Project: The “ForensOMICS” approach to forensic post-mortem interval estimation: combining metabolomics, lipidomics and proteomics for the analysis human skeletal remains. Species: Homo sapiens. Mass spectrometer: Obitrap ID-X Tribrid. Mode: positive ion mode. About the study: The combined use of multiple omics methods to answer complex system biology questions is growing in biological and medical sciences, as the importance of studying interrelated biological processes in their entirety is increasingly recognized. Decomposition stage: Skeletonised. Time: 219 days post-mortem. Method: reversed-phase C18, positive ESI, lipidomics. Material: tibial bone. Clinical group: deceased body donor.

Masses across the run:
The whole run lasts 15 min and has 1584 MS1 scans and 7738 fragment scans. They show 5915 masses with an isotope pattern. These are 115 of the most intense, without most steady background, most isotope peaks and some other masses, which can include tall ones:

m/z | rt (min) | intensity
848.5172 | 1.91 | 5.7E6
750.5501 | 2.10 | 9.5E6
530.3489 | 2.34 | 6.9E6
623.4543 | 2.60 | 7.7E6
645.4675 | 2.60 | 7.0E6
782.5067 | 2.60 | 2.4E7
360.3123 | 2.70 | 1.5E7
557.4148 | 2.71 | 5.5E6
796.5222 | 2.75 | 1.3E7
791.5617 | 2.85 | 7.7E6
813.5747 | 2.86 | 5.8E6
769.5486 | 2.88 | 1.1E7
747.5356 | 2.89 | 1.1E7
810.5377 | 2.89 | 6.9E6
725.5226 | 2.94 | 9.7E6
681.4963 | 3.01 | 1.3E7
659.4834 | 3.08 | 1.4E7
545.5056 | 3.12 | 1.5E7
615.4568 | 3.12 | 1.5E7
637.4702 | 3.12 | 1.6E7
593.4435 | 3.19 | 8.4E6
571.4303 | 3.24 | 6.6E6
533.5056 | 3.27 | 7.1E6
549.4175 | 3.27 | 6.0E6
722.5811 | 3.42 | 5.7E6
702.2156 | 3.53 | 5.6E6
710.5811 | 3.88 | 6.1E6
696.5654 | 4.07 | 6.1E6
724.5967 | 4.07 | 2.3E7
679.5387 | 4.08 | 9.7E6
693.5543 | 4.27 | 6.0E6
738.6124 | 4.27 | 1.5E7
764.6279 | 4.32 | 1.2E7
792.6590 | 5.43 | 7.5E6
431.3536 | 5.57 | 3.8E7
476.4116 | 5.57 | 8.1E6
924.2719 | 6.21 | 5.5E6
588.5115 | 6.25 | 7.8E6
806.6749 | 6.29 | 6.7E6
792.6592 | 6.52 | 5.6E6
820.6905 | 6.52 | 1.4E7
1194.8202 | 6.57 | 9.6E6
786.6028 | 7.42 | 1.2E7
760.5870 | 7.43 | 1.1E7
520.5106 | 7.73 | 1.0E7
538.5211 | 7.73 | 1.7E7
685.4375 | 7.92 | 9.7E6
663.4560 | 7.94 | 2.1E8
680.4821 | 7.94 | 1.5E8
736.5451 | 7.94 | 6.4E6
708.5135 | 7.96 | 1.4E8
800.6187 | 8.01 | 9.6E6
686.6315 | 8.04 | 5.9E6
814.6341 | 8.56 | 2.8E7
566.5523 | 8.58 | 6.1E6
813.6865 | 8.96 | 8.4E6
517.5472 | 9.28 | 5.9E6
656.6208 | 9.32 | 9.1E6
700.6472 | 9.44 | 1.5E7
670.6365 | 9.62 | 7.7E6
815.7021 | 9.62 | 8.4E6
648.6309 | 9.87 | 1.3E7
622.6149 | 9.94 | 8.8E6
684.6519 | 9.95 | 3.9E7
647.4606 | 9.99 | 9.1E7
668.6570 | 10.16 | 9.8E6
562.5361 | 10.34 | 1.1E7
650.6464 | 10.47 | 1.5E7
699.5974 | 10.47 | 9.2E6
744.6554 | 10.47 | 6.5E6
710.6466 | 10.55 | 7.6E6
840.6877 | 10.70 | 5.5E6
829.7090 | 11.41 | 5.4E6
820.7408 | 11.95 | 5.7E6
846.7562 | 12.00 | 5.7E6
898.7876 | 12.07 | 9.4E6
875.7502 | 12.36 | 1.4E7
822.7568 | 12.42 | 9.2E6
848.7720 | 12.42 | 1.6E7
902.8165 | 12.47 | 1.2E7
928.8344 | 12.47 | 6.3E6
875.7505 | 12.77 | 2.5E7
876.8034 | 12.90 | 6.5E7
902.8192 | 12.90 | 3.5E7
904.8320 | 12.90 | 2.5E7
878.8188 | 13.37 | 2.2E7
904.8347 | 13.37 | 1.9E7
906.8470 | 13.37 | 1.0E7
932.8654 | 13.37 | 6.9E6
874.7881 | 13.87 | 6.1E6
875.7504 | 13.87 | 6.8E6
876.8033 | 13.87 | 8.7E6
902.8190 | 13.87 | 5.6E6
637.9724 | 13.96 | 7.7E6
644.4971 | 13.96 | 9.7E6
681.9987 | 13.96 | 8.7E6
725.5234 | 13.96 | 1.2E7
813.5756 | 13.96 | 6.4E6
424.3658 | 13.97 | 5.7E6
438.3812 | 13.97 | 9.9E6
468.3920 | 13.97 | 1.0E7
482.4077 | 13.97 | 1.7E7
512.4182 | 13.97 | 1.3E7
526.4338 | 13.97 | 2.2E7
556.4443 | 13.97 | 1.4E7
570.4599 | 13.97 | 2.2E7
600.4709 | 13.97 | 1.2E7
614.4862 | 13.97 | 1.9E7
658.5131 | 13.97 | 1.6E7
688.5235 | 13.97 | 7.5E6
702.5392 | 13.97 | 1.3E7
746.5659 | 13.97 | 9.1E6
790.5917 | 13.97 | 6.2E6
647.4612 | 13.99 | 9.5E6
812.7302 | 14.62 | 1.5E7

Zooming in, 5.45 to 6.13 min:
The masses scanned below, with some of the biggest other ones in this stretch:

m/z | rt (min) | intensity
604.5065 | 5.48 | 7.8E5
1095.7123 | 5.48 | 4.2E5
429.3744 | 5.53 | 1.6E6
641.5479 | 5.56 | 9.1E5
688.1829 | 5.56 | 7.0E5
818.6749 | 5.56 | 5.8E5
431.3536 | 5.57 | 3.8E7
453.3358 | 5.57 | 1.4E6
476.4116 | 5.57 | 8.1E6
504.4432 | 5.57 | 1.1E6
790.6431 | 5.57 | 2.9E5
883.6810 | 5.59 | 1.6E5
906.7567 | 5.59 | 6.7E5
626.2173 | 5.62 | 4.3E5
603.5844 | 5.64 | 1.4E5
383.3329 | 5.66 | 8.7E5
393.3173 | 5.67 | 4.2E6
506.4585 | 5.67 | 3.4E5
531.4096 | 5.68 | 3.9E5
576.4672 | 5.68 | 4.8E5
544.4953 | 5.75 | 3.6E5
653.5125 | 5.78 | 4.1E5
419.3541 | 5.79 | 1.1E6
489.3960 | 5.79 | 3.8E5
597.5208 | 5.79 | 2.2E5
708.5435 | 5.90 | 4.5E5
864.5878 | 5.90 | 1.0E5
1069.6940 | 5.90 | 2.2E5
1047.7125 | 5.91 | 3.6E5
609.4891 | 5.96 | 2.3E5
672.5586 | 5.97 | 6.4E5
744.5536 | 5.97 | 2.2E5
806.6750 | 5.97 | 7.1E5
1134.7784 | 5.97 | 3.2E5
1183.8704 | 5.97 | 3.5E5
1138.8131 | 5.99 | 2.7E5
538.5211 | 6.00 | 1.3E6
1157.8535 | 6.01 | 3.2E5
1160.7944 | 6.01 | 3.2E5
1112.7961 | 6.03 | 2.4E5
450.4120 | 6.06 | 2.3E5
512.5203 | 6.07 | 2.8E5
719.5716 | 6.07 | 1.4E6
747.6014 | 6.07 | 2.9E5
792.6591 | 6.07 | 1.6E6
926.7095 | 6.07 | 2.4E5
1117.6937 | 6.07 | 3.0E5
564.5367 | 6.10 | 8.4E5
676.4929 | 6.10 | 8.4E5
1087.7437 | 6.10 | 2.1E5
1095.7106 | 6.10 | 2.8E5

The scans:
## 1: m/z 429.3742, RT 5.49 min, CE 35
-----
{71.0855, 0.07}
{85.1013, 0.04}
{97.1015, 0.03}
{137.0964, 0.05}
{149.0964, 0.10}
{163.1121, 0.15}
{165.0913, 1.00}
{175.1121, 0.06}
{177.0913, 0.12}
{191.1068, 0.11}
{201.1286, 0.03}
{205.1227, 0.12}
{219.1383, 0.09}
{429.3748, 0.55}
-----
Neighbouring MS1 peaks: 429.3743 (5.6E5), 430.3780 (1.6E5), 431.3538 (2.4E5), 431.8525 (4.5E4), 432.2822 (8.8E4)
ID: Composition C29H49O2+; not identified further. Likely class: Prenol lipids.
Chance of each structure for C29H48O2 [M+H]+:
Cc1c(C)c2c(c(C)c1O)CCC(C)(C=CCC(C)CCCC(C)CCCC(C)C)O2: 0.26
not listed: 0.74
Peaks:
71.0855: C5H11+
137.0964: C9H13O+
149.0964: C10H13O+
163.1121: C11H15O+
165.0913: C10H13O2+
175.1121: C12H15O+
177.0913: C11H13O2+
191.1068: C12H15O2+
205.1227: C13H17O2+
219.1383: C14H19O2+
429.3748: C29H49O2+ precursor

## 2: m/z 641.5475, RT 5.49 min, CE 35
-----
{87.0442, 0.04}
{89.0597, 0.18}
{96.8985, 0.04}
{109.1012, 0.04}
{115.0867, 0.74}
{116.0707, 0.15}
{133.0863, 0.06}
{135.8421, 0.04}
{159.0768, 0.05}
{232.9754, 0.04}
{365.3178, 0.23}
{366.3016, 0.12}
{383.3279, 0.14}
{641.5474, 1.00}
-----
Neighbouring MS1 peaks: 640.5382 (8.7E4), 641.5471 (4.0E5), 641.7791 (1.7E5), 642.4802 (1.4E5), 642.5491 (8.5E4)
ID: Ion C37H73N2O6+, likely [M+H]+ of C37H72N2O6; structure open. Likely class: Carboxylic acids and derivatives.
Chance of each structure for C37H72N2O6 [M+H]+:
CC(C)CCCCCCCCCCCC(O)CC(=O)NC(CCCN)C(=O)OC(CCCCCCCCCC(C)C)CC(=O)O (in silico): 0.09
CC(C)CCCCCCCCCCCC(CC(=O)NC(CCCN)C(=O)O)OC(=O)CC(O)CCCCCCCCCC(C)C (in silico): 0.09
not listed: 0.82
Peaks:
87.0442: C4H7O2+
109.1012: C8H13+
115.0867: C5H11N2O+
116.0707: C5H10NO2+
159.0768: C6H11N2O3+
365.3178: C22H41N2O2+
366.3016: C22H40NO3+
383.3279: C22H43N2O3+
641.5474: C37H73N2O6+ precursor

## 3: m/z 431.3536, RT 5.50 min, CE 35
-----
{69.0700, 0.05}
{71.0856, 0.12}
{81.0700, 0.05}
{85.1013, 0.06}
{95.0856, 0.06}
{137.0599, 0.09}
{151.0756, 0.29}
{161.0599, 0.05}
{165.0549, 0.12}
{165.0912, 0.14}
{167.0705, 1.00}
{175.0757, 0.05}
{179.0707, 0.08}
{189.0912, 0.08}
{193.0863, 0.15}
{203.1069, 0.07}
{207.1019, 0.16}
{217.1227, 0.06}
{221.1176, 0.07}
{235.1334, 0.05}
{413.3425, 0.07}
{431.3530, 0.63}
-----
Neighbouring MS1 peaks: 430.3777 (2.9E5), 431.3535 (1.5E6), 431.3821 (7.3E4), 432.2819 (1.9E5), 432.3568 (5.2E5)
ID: Composition C28H47O3+; not identified further. Likely class: Prenol lipids.
Peaks:
69.0700: C5H9+
71.0856: C5H11+
81.0700: C6H9+
85.1013: C6H13+
95.0856: C7H11+
137.0599: C8H9O2+
151.0756: C9H11O2+
161.0599: C10H9O2+
165.0549: C9H9O3+
165.0912: C10H13O2+
167.0705: C9H11O3+
175.0757: C11H11O2+
179.0707: C10H11O3+
189.0912: C12H13O2+
193.0863: C11H13O3+
203.1069: C13H15O2+
207.1019: C12H15O3+
217.1227: C14H17O2+
221.1176: C13H17O3+
235.1334: C14H19O3+
413.3425: C28H45O2+ loss of H2O
431.3530: C28H47O3+ precursor

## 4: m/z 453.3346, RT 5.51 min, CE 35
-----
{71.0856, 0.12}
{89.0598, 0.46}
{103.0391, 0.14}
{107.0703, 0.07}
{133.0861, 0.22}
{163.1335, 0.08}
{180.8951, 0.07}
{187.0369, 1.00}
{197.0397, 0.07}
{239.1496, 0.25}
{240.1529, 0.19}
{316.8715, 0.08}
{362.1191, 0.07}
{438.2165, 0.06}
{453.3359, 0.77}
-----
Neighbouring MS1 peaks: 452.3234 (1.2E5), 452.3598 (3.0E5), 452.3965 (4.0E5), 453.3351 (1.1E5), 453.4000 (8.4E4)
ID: Elutes with scan 3, and the two masses fit one molecule, C28H46O3, as [M+H]+ there and [M+Na]+ here. So this ion is probably C28H46NaO3+.
Peaks:
71.0856: C5H11+
103.0391: C4H7O3+
107.0703: C4H11O3+
163.1335: C8H19O3+
187.0369: C9H8NaO3+
453.3359: C28H46NaO3+ precursor

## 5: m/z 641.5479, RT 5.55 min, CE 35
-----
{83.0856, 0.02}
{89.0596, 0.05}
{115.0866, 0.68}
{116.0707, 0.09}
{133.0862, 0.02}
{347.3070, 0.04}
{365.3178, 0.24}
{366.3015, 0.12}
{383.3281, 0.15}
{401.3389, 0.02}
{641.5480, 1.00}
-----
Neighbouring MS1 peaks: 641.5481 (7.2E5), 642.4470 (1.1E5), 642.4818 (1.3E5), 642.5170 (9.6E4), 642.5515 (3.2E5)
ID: Composition C37H73N2O6+; not identified further. Likely class: Carboxylic acids and derivatives.
Peaks:
115.0866: C5H11N2O+
116.0707: C5H10NO2+
347.3070: C22H39N2O+
365.3178: C22H41N2O2+
366.3015: C22H40NO3+
383.3281: C22H43N2O3+
641.5480: C37H73N2O6+ precursor

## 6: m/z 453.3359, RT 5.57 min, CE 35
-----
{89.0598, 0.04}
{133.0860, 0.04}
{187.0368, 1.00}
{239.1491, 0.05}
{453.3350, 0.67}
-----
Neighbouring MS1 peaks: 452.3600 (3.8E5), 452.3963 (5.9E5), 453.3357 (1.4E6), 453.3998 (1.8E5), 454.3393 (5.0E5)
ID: Elutes with scan 3, and together they fit one molecule, C28H46O3, as [M+H]+ there and [M+Na]+ here. The ion is then C28H46NaO3+.
Peaks:
187.0368: C9H8NaO3+
453.3350: C28H46NaO3+ precursor

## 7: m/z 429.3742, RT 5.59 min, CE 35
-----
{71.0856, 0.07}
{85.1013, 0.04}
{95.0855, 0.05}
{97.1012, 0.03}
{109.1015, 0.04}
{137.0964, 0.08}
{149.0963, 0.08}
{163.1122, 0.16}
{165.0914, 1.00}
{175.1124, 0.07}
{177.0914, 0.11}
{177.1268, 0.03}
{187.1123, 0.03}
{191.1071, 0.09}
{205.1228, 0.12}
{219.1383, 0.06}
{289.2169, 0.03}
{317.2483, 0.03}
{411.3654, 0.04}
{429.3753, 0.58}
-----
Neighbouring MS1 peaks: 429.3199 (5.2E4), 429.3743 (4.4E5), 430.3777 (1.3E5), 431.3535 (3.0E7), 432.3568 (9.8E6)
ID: Composition C29H49O2+; not identified further. Likely class: Prenol lipids.
Peaks:
71.0856: C5H11+
85.1013: C6H13+
95.0855: C7H11+
109.1015: C8H13+
137.0964: C9H13O+
149.0963: C10H13O+
163.1122: C11H15O+
165.0914: C10H13O2+
175.1124: C12H15O+
177.0914: C11H13O2+
191.1071: C12H15O2+
205.1228: C13H17O2+
219.1383: C14H19O2+
429.3753: C29H49O2+ precursor

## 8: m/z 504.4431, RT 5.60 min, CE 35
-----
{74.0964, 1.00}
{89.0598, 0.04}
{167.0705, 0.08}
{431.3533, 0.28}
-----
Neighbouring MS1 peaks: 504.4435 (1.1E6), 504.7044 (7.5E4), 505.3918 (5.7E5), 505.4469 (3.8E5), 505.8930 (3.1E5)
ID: Level 4: C32H58NO3+.
Peaks:
74.0964: C4H12N+
167.0705: C9H11O3+
431.3533: C28H47O3+ loss of C4H11N

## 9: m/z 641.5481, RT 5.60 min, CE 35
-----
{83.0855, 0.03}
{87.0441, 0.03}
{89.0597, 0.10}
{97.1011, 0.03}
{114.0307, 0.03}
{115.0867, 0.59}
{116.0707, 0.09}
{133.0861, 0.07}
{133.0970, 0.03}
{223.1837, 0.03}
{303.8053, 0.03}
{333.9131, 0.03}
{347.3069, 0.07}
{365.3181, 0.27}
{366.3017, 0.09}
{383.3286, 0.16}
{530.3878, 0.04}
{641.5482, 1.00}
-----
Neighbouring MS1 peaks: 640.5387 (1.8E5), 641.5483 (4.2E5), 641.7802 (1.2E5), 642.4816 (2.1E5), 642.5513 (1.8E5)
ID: Ion C37H73N2O6+, likely [M+H]+ of C37H72N2O6; structure open. Likely class: Carboxylic acids and derivatives.
Chance of each structure for C37H72N2O6 [M+H]+:
CC(C)CCCCCCCCCCCC(O)CC(=O)NC(CCCN)C(=O)OC(CCCCCCCCCC(C)C)CC(=O)O (in silico): 0.09
CC(C)CCCCCCCCCCCC(CC(=O)NC(CCCN)C(=O)O)OC(=O)CC(O)CCCCCCCCCC(C)C (in silico): 0.09
not listed: 0.82
Peaks:
83.0855: C6H11+
87.0441: C4H7O2+
97.1011: C7H13+
115.0867: C5H11N2O+
116.0707: C5H10NO2+
347.3069: C22H39N2O+
366.3017: C22H40NO3+
383.3286: C22H43N2O3+
641.5482: C37H73N2O6+ precursor

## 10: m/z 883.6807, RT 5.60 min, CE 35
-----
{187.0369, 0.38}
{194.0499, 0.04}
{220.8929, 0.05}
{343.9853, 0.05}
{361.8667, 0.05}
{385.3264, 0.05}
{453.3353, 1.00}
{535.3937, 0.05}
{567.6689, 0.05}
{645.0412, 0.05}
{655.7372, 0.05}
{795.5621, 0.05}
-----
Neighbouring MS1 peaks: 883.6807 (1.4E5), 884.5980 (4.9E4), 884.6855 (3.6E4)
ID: Elutes with scan 3, and together they fit one molecule, C28H46O3, as [M+H]+ there and [2M+Na]+ here. So this ion is probably C56H92NaO6+.
Peaks:
187.0369: C9H8NaO3+

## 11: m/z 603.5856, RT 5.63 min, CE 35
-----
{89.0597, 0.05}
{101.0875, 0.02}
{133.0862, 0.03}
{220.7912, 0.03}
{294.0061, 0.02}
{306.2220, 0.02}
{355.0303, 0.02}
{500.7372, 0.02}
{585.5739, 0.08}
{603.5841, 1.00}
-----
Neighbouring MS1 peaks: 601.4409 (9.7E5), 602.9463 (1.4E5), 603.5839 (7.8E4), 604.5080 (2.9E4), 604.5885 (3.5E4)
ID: Precursor loses H2O to 585.5739. Fragments with one fitting formula: 89.0597 C4H9O2+. Possible markers: 89.0597 (polyethylene glycol unit). No confident formula. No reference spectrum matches. The spectrum may be mixed.

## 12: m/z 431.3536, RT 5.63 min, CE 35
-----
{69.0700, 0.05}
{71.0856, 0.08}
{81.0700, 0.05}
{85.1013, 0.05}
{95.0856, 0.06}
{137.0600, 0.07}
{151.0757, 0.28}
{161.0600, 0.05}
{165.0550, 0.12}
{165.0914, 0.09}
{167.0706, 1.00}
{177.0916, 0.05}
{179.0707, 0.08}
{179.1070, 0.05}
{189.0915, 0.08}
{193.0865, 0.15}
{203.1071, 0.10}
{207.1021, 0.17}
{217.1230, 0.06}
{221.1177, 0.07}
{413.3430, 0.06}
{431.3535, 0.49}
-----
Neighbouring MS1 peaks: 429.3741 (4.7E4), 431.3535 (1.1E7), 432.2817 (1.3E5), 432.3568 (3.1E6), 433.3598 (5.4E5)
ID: Comes out with scan 10, and the two masses fit one molecule, C28H46O3, as [2M+Na]+ there and [M+H]+ here. That would make the ion C28H47O3+.
Peaks:
69.0700: C5H9+
71.0856: C5H11+
81.0700: C6H9+
85.1013: C6H13+
95.0856: C7H11+
137.0600: C8H9O2+
151.0757: C9H11O2+
161.0600: C10H9O2+
165.0550: C9H9O3+
165.0914: C10H13O2+
167.0706: C9H11O3+
177.0916: C11H13O2+
179.0707: C10H11O3+
179.1070: C11H15O2+
189.0915: C12H13O2+
193.0865: C11H13O3+
203.1071: C13H15O2+
207.1021: C12H15O3+
217.1230: C14H17O2+
221.1177: C13H17O3+
413.3430: C28H45O2+ loss of H2O
431.3535: C28H47O3+ precursor

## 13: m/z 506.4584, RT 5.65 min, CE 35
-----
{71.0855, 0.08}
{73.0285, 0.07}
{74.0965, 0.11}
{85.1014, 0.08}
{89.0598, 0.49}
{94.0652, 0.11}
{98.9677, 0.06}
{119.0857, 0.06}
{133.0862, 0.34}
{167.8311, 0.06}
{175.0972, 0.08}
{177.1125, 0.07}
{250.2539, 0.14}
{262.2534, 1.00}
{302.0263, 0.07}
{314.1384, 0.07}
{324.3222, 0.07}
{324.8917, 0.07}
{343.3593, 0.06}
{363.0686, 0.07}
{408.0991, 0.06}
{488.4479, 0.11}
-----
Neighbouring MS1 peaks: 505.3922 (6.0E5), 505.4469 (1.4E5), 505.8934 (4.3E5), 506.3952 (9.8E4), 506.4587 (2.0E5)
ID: Ion C32H60NO3+, likely [M+H]+ of C32H59NO3; structure open.
Peaks:
71.0855: C5H11+
73.0285: C3H5O2+
74.0965: C4H12N+
85.1014: C6H13+
94.0652: C6H8N+
119.0857: C9H11+
250.2539: C17H32N+
262.2534: C18H32N+
488.4479: C32H58NO2+ loss of H2O

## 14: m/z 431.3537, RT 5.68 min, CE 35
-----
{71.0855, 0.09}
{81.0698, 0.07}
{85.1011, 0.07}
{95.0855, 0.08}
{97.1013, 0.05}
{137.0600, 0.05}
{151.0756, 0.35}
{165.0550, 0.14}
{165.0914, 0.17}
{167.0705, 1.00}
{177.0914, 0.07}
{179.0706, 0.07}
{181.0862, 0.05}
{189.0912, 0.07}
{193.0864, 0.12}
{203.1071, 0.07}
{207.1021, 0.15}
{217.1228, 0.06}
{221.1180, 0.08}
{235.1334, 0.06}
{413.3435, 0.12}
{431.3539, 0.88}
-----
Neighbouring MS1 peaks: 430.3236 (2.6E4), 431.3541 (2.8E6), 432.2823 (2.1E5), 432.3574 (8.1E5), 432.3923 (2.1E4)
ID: Comes out with scan 10, and together they fit one molecule, C28H46O3, as [2M+Na]+ there and [M+H]+ here. The ion is then C28H47O3+.
Peaks:
71.0855: C5H11+
81.0698: C6H9+
85.1011: C6H13+
95.0855: C7H11+
97.1013: C7H13+
137.0600: C8H9O2+
151.0756: C9H11O2+
165.0550: C9H9O3+
165.0914: C10H13O2+
167.0705: C9H11O3+
177.0914: C11H13O2+
179.0706: C10H11O3+
181.0862: C10H13O3+
189.0912: C12H13O2+
193.0864: C11H13O3+
203.1071: C13H15O2+
207.1021: C12H15O3+
217.1228: C14H17O2+
221.1180: C13H17O3+
235.1334: C14H19O3+
431.3539: C28H47O3+ precursor

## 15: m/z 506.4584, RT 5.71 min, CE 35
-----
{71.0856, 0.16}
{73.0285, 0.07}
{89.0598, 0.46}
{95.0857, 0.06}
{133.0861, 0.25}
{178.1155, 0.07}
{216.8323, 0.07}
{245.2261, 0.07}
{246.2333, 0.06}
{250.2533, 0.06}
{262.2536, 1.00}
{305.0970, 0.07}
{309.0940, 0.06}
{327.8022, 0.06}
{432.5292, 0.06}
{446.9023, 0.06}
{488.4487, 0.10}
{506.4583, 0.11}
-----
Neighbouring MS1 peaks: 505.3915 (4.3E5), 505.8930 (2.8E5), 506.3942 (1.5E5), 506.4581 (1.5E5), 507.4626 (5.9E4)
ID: Ion C32H60NO3+, likely [M+H]+ of C32H59NO3; structure open.
Peaks:
71.0856: C5H11+
73.0285: C3H5O2+
95.0857: C7H11+
245.2261: C18H29+
250.2533: C17H32N+
262.2536: C18H32N+
506.4583: C32H60NO3+ precursor

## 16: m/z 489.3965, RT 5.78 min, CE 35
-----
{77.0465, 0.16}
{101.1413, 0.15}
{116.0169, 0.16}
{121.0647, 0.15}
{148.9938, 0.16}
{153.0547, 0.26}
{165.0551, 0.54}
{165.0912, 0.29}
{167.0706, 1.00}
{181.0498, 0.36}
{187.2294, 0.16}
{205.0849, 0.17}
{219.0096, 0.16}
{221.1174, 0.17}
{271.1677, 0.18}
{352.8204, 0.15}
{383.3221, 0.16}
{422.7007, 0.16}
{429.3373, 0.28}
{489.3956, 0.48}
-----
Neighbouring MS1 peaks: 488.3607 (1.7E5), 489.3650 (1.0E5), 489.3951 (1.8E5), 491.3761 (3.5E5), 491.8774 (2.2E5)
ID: Fragments with one fitting formula: 167.0706 C9H11O3+, 153.0547 C8H9O3+, 121.0647 C8H9O+. No confident formula. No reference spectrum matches.

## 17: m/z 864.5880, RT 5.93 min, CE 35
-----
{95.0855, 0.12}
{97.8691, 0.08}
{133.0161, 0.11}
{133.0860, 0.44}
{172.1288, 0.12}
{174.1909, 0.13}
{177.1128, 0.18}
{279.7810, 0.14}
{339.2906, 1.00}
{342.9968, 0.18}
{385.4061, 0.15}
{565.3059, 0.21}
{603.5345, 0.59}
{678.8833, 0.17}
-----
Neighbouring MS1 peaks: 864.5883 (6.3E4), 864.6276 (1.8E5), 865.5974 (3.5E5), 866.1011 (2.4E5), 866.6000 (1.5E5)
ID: Fragments with one fitting formula: 95.0855 C7H11+. No confident formula. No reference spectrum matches. The spectrum may be mixed.

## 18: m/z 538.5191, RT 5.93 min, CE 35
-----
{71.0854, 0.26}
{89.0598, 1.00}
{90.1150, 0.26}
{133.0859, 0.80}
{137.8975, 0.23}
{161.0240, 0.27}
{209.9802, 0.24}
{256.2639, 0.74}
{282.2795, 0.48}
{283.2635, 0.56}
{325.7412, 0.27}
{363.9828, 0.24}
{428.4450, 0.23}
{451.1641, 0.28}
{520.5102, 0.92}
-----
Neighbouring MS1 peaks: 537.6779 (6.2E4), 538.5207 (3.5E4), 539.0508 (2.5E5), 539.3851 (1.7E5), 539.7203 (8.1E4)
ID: Composition C34H68NO3+; not identified further.
Peaks:
71.0854: C5H11+
256.2639: C16H34NO+
282.2795: C18H36NO+
283.2635: C18H35O2+
520.5102: C34H66NO2+ loss of H2O

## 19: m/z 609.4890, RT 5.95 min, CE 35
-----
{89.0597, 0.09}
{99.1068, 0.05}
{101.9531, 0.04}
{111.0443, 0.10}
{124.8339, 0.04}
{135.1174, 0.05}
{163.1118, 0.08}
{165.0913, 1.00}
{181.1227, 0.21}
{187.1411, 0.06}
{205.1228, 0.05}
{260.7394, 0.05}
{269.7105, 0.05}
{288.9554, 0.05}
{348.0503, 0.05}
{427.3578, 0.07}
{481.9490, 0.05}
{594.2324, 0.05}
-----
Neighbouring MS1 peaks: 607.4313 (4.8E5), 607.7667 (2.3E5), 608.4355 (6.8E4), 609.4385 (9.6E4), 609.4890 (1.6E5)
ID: Composition C40H65O4+; not identified further.
Peaks:
111.0443: C6H7O2+
135.1174: C10H15+
163.1118: C11H15O+
165.0913: C10H13O2+
181.1227: C11H17O2+
205.1228: C13H17O2+
427.3578: C29H47O2+

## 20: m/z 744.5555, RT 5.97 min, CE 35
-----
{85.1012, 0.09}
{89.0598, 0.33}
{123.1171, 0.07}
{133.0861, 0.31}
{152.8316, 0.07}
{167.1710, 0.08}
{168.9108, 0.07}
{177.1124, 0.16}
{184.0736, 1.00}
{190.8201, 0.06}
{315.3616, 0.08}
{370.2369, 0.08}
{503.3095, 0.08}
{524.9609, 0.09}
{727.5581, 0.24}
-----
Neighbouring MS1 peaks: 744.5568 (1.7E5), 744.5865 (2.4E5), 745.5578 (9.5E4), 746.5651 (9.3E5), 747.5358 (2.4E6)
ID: Ion C41H79NO8P+, likely [M+H]+ of C41H78NO8P; structure open. Likely class: Glycerophospholipids.
Peaks:
85.1012: C6H13+
123.1171: C9H15+
184.0736: C5H15NO4P+

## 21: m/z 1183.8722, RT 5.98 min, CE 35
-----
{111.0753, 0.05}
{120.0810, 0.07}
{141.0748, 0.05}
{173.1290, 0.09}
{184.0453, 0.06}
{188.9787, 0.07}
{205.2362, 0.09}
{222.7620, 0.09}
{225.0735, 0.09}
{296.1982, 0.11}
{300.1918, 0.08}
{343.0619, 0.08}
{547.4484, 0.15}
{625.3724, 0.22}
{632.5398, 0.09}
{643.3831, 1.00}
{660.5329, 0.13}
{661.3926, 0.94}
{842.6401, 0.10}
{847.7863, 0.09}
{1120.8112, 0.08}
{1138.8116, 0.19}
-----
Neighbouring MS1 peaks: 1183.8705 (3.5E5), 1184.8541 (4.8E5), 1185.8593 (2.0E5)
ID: Precursor loses C2H7N to 1138.8116. Fragments with one fitting formula: 173.1290 C8H17N2O2+, 120.0810 C8H10N+. No confident formula. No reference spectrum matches.

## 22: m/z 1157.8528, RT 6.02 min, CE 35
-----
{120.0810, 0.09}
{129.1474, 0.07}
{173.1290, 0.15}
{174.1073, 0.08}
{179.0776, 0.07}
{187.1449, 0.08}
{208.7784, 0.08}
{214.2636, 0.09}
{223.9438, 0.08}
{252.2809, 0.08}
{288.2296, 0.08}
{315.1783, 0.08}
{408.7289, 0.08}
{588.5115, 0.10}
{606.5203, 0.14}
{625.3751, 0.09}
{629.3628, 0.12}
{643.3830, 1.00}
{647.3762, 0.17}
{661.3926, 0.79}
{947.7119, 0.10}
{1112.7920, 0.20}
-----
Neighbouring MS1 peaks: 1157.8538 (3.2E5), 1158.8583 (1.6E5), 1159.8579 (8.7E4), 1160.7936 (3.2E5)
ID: Precursor loses C2H7N to 1112.7920. Fragments with one fitting formula: 173.1290 C8H17N2O2+, 120.0810 C8H10N+. No confident formula. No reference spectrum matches.

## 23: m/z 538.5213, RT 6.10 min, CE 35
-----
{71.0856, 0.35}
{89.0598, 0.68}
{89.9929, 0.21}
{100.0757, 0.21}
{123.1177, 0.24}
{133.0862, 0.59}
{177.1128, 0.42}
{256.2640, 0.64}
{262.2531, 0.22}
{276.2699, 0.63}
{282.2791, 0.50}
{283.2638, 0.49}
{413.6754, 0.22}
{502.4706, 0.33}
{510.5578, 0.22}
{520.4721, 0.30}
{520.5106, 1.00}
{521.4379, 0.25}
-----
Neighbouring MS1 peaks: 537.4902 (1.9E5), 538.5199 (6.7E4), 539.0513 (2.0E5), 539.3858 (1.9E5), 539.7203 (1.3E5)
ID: Composition C34H68NO3+; not identified further.
Peaks:
71.0856: C5H11+
100.0757: C5H10NO+
123.1177: C9H15+
256.2640: C16H34NO+
262.2531: C18H32N+
282.2791: C18H36NO+
283.2638: C18H35O2+
520.5106: C34H66NO2+ loss of H2O

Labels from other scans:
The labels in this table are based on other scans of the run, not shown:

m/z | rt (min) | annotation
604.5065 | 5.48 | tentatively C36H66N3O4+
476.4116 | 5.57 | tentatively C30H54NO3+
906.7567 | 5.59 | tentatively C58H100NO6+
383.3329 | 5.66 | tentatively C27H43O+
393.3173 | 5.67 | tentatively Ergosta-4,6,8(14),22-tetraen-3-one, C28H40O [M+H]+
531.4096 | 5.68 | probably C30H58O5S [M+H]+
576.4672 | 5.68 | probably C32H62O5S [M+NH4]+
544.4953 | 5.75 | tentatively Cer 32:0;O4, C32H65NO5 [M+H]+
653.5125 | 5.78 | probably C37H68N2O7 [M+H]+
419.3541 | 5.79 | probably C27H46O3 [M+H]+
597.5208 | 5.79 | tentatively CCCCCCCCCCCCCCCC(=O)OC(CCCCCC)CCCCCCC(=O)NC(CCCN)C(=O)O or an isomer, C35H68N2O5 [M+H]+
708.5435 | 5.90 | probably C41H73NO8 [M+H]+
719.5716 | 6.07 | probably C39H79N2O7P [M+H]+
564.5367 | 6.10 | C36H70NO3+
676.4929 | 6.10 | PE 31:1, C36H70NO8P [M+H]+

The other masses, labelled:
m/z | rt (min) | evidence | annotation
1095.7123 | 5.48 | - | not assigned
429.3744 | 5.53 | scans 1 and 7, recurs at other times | C29H49O2+ (perhaps background, or a peak's tail)
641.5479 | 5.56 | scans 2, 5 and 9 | probably C37H72N2O6 [M+H]+
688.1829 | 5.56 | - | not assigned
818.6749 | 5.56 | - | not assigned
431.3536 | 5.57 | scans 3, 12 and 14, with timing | probably [M+H]+ of the molecule that gives 883.6810 (C28H46O3)
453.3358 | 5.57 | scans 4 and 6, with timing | probably [M+Na]+ of the molecule that gives 883.6810 (C28H46O3)
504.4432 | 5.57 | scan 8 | C32H58NO3+
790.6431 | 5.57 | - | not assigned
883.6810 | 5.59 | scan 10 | probably C28H46O3 [2M+Na]+
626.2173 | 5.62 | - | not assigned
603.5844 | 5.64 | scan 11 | not assigned
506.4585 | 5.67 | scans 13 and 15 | probably C32H59NO3 [M+H]+
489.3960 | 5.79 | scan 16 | not assigned
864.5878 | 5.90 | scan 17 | not assigned
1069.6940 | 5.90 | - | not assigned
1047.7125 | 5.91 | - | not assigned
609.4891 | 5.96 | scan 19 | C40H65O4+
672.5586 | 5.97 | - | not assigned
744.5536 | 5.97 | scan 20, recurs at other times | probably C41H78NO8P [M+H]+ (perhaps background, or a peak's tail)
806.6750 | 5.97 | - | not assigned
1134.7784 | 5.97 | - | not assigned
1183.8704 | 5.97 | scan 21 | not assigned
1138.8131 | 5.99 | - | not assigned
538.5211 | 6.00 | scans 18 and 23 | C34H68NO3+
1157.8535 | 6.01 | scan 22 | not assigned
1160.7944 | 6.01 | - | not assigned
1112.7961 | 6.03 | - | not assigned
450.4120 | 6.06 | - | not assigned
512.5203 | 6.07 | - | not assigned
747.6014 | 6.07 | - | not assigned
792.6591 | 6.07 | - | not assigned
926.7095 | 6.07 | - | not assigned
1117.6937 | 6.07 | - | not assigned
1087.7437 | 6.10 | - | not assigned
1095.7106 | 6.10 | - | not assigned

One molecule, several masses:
- At 5.59 min, 3 masses probably come from one molecule, C28H46O3: 883.6810 [2M+Na]+, 431.3536 [M+H]+ and 453.3358 [M+Na]+.